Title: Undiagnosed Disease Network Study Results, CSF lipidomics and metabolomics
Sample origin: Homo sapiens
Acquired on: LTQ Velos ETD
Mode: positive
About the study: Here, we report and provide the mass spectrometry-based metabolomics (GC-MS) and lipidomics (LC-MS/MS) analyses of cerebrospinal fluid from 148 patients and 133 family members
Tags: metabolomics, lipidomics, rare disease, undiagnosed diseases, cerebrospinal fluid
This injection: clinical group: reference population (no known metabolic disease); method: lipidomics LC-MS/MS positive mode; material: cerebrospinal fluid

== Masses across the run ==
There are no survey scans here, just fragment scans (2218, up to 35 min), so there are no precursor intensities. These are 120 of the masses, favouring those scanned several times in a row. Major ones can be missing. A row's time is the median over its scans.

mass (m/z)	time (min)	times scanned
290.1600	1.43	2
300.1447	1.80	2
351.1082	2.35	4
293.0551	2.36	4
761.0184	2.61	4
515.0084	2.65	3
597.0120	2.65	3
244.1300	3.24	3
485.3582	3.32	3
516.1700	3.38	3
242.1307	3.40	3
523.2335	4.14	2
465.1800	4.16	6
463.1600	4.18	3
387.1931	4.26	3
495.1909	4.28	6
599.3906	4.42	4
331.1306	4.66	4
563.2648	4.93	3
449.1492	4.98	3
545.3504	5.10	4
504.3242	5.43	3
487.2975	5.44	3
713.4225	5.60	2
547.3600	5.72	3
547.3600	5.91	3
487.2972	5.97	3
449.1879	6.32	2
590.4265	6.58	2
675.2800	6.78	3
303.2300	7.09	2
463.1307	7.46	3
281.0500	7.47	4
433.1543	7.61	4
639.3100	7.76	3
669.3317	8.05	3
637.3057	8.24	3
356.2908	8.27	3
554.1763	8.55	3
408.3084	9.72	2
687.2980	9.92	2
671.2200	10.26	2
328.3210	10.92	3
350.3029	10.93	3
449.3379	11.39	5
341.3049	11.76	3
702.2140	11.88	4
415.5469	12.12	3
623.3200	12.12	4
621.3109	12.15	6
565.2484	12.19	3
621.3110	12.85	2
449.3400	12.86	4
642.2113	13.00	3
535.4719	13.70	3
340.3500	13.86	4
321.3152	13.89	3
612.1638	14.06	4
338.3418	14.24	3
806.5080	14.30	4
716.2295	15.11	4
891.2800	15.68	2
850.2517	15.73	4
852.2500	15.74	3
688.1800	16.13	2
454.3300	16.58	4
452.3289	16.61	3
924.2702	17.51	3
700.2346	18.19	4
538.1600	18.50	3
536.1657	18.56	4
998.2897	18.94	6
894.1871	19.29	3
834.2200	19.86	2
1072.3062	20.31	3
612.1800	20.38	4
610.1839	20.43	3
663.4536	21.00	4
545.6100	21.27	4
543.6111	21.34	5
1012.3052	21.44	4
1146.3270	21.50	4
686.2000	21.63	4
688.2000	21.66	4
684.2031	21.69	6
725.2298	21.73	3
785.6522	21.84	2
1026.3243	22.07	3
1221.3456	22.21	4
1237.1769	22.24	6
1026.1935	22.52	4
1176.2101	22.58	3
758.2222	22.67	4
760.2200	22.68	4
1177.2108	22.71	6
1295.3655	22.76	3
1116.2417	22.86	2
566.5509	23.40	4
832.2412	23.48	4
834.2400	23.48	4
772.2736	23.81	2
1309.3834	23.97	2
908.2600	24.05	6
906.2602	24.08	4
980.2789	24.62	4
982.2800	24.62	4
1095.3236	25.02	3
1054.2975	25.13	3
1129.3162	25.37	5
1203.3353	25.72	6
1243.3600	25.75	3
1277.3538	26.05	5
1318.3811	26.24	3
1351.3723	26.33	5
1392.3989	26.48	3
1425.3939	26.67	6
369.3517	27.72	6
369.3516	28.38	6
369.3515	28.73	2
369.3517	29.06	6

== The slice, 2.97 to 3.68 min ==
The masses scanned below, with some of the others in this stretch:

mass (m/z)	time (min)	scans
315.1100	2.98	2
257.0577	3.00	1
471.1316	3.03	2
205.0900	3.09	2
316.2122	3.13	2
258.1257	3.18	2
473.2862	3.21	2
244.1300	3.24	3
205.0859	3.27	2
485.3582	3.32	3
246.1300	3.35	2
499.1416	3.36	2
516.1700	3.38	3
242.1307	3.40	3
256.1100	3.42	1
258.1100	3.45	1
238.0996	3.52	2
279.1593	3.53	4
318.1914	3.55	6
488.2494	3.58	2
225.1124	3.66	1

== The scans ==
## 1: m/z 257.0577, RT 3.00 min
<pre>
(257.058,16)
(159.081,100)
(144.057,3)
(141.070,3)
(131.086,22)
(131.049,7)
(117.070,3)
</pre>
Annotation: Tentative composition C11H14O5P+. Confidence 0.57.
Assigned peaks: 257.058 = C11H14O5P+ (precursor); 159.081 = C11H11O+ loss of H3PO4; 131.086 = C10H11+ loss of CH3O5P; 131.049 = C9H7O+ loss of C2H7O4P

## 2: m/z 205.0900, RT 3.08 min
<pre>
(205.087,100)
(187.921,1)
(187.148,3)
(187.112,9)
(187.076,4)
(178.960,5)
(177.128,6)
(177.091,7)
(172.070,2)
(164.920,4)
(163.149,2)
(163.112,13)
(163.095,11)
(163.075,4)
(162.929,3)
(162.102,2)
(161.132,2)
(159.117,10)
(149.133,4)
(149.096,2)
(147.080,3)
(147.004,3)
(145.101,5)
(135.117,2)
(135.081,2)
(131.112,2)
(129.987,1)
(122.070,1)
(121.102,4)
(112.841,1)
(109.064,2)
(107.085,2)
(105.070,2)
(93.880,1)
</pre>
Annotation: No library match. No confident formula.

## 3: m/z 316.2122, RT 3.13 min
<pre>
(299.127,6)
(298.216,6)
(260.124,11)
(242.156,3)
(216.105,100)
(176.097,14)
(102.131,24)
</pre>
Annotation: The ion is C16H30NO5+. A better scan would help confirm this. Some main peaks are unassigned, so the spectrum may be mixed.

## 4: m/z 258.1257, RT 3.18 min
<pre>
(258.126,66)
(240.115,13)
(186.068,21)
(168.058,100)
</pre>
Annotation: C13H21ClNO2+; most likely C13H20ClNO2 as [M+H]+. No structure assigned. Confidence 0.97.
Candidates for C13H20ClNO2 [M+H]+, with the chance of each: CC(NC(C)(C)CO)C(O)c1ccc(Cl)cc1 (0.15); CC(NC(C)(C)CO)C(O)c1cccc(Cl)c1 (0.13); other (0.72)
Assigned peaks: 258.126 = C13H21ClNO2+ (precursor); 240.115 = C13H19ClNO+ loss of H2O; 186.068 = C9H13ClNO+ loss of C4H8O; 168.058 = C9H11ClN+ loss of C4H10O2

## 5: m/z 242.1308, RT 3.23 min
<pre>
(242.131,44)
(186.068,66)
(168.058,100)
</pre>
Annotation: C13H20ClNO, seen as [M+H]+; assigned to threo-Dihydrobupropion, CC(NC(C)(C)C)C(O)c1cccc(Cl)c1. Confidence 0.97.
Candidates for C13H20ClNO [M+H]+, with the chance of each: threo-Dihydrobupropion, CC(NC(C)(C)C)C(O)c1cccc(Cl)c1 (0.97); other (0.03)
Assigned peaks: 242.131 = C13H21ClNO+ (precursor); 186.068 = C9H13ClNO+ loss of C4H8; 168.058 = C9H11ClN+ loss of C4H10O

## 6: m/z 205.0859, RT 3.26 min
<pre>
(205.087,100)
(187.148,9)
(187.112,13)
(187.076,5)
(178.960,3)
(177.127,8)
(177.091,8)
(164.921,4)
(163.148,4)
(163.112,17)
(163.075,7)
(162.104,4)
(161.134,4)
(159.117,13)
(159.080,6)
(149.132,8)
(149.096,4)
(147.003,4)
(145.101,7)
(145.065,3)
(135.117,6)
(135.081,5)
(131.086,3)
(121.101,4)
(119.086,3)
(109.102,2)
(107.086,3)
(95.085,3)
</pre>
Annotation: The ion is C12H13O3+. A better scan would help confirm this.

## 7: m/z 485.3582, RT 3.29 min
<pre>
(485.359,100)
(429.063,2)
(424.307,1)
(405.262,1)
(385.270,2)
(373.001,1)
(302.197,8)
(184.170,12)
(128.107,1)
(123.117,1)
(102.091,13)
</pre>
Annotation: C26H49N2O6+; most likely C26H48N2O6 as [M+H]+. No structure assigned. Confidence 0.99. Class: Piperidines.
Candidates for C26H48N2O6 [M+H]+, with the chance of each: CC1(C)CC(OC(=O)CCC(=O)OC2CC(C)(C)N(CCO)C(C)(C)C2)CC(C)(C)N1CCO (0.49); CCON1C(C)(C)CC(OC(=O)CCC(=O)OC2CC(C)(C)N(OCC)C(C)(C)C2)CC1(C)C (0.05); other (0.46)
Assigned peaks: 485.359 = C26H49N2O6+ (precursor); 424.307 = C24H42NO5+ loss of C2H7NO; 302.197 = C15H28NO5+ loss of C11H21NO; 184.170 = C11H22NO+; 128.107 = C7H14NO+; 123.117 = C9H15+; 102.091 = C5H12NO+

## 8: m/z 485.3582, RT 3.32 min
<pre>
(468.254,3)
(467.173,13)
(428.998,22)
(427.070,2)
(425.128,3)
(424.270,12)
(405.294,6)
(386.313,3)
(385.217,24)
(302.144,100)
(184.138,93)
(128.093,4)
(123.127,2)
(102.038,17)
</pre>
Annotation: The ion is C26H49N2O6+. A better scan would help confirm this. Some main peaks are unassigned, so the spectrum may be mixed.

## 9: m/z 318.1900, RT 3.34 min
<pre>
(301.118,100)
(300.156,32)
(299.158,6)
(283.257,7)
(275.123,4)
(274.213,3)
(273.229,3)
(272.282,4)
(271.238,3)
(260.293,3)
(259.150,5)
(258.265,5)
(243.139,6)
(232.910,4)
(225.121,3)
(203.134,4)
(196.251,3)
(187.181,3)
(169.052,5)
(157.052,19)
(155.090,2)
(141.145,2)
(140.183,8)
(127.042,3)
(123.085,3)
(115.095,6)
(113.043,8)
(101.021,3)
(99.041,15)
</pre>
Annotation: The ion is C15H28NO6+. A better scan would help confirm this. Some main peaks are unassigned, so the spectrum may be mixed.

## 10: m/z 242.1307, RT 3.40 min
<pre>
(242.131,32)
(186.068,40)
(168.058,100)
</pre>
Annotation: C13H20ClNO, seen as [M+H]+; assigned to threo-Dihydrobupropion, CC(NC(C)(C)C)C(O)c1cccc(Cl)c1. Confidence 0.97. Class: Benzene and substituted derivatives.
Candidates for C13H20ClNO [M+H]+, with the chance of each: threo-Dihydrobupropion, CC(NC(C)(C)C)C(O)c1cccc(Cl)c1 (0.97); other (0.03)
Assigned peaks: 242.131 = C13H21ClNO+ (precursor); 186.068 = C9H13ClNO+ loss of C4H8; 168.058 = C9H11ClN+ loss of C4H10O

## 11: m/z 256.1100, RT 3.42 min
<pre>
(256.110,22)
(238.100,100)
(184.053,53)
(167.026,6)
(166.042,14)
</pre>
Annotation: [M+H]+ of Radafaxine (C13H18ClNO2); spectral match. CC1NC(C)(C)COC1(O)c1cccc(Cl)c1 Ambiguous: hydroxybupropion (CC(NC(C)(C)CO)C(=O)c1cccc(Cl)c1) fits too.
Assigned peaks: 256.110 = C13H19ClNO2+ (precursor); 238.100 = C13H17ClNO+ loss of H2O; 184.053 = C9H11ClNO+ loss of C4H8O; 167.026 = C9H8ClO+ loss of C4H11NO; 166.042 = C9H9ClN+ loss of C4H10O2

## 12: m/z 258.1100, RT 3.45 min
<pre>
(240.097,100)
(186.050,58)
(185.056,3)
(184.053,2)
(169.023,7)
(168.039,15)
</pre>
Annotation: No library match. Candidate ion formulas, none certain: C10H16N3O5+ 0.56. If right, neutral C10H15N3O5, [M+H]+. If C10H16N3O5+: fragment formulas: 240.097 C10H14N3O4+, 186.050 C6H8N3O4+, 169.023 C6H5N2O4+, 168.039 C6H6N3O3+.

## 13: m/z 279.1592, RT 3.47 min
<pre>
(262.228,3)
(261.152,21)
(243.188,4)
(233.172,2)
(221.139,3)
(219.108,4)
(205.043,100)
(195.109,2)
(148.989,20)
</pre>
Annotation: The ion is C16H23O4+. A better scan would help confirm this. Some main peaks are unassigned, so the spectrum may be mixed.

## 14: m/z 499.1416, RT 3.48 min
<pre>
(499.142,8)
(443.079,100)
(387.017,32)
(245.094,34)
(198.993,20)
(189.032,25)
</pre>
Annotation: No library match. Candidate ion formulas, none certain: C15H32O16P+ 0.12. Mass differences fit C4H8 to 443.079.

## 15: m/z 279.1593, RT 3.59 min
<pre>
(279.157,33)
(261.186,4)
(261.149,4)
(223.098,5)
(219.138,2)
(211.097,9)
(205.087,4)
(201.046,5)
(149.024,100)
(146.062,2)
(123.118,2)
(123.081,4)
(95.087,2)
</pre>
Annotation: C16H23O4+; most likely C16H22O4 as [M+H]+. No structure assigned. Confidence 0.98.
Candidates for C16H22O4 [M+H]+, with the chance of each: Dibutyl phthalate, CCCCOC(=O)c1ccccc1C(=O)OCCCC (0.25); Dibutyl terephthalate, CCCCOC(=O)c1ccc(C(=O)OCCCC)cc1 (0.05); Diisobutyl phthalate, CC(C)COC(=O)c1ccccc1C(=O)OCC(C)C (0.04); other (0.66)
Assigned peaks: 279.157 = C16H23O4+ (precursor); 261.149 = C16H21O3+ loss of H2O; 223.098 = C12H15O4+ loss of C4H8; 211.097 = C11H15O4+ loss of C5H8; 205.087 = C12H13O3+ loss of C4H10O; 149.024 = C8H5O3+ loss of C8H18O

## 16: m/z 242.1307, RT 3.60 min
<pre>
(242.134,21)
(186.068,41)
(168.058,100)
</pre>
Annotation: C13H20ClNO, seen as [M+H]+; assigned to threo-Dihydrobupropion, CC(NC(C)(C)C)C(O)c1cccc(Cl)c1. Confidence 0.97.
Candidates for C13H20ClNO [M+H]+, with the chance of each: threo-Dihydrobupropion, CC(NC(C)(C)C)C(O)c1cccc(Cl)c1 (0.97); other (0.03)
Assigned peaks: 186.068 = C9H13ClNO+ loss of C4H8; 168.058 = C9H11ClN+ loss of C4H10O

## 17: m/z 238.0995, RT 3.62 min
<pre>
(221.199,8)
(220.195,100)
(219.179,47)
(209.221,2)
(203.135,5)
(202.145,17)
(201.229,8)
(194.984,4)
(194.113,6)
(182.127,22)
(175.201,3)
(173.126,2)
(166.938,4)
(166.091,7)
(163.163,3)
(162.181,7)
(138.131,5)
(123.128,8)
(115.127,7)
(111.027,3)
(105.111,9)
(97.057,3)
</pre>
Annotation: The ion is C13H17ClNO+. A better scan would help confirm this. Some main peaks are unassigned, so the spectrum may be mixed.

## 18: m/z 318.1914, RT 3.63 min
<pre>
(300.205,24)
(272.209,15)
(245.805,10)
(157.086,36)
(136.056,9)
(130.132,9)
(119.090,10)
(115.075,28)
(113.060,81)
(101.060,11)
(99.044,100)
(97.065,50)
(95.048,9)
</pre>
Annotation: C15H28NO6+; most likely C15H24O6 as [M+NH4]+. No structure assigned. Confidence 0.87.
Assigned peaks: 157.086 = C8H13O3+ loss of C7H15NO3; 115.075 = C6H11O2+; 113.060 = C6H9O2+; 101.060 = C5H9O2+; 99.044 = C5H7O2+; 97.065 = C6H9O+; 95.048 = C6H7O+

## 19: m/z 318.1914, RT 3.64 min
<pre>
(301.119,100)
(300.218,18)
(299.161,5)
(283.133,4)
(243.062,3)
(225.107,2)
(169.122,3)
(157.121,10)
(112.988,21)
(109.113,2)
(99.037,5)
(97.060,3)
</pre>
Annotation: The ion is C15H28NO6+. A better scan would help confirm this. Some main peaks are unassigned, so the spectrum may be mixed.

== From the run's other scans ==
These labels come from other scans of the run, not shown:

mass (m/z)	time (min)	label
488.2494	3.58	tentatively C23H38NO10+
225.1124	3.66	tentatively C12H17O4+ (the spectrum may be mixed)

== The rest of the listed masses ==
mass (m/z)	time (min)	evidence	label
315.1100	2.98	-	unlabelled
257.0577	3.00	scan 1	tentatively C11H14O5P+
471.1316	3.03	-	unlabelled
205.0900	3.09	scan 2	unlabelled
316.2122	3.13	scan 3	probably C16H30NO5+ (the spectrum may be mixed)
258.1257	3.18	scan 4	probably C13H20ClNO2 [M+H]+
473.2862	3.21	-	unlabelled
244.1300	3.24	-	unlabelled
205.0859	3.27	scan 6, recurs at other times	probably C12H13O3+ (perhaps background, or a peak's tail)
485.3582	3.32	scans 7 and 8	probably C26H48N2O6 [M+H]+
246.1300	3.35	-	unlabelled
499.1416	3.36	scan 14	unlabelled
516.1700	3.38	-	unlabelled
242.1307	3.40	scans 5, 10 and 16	threo-Dihydrobupropion, C13H20ClNO [M+H]+
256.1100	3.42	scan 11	putatively Radafaxine or an isomer, C13H18ClNO2 [M+H]+
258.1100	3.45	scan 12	unlabelled
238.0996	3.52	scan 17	probably C13H17ClNO+ (the spectrum may be mixed)
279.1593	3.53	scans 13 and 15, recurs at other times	probably C16H22O4 [M+H]+ (perhaps background, or a peak's tail)
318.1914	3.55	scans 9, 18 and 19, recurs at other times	probably C15H24O6 [M+NH4]+ (perhaps background, or a peak's tail)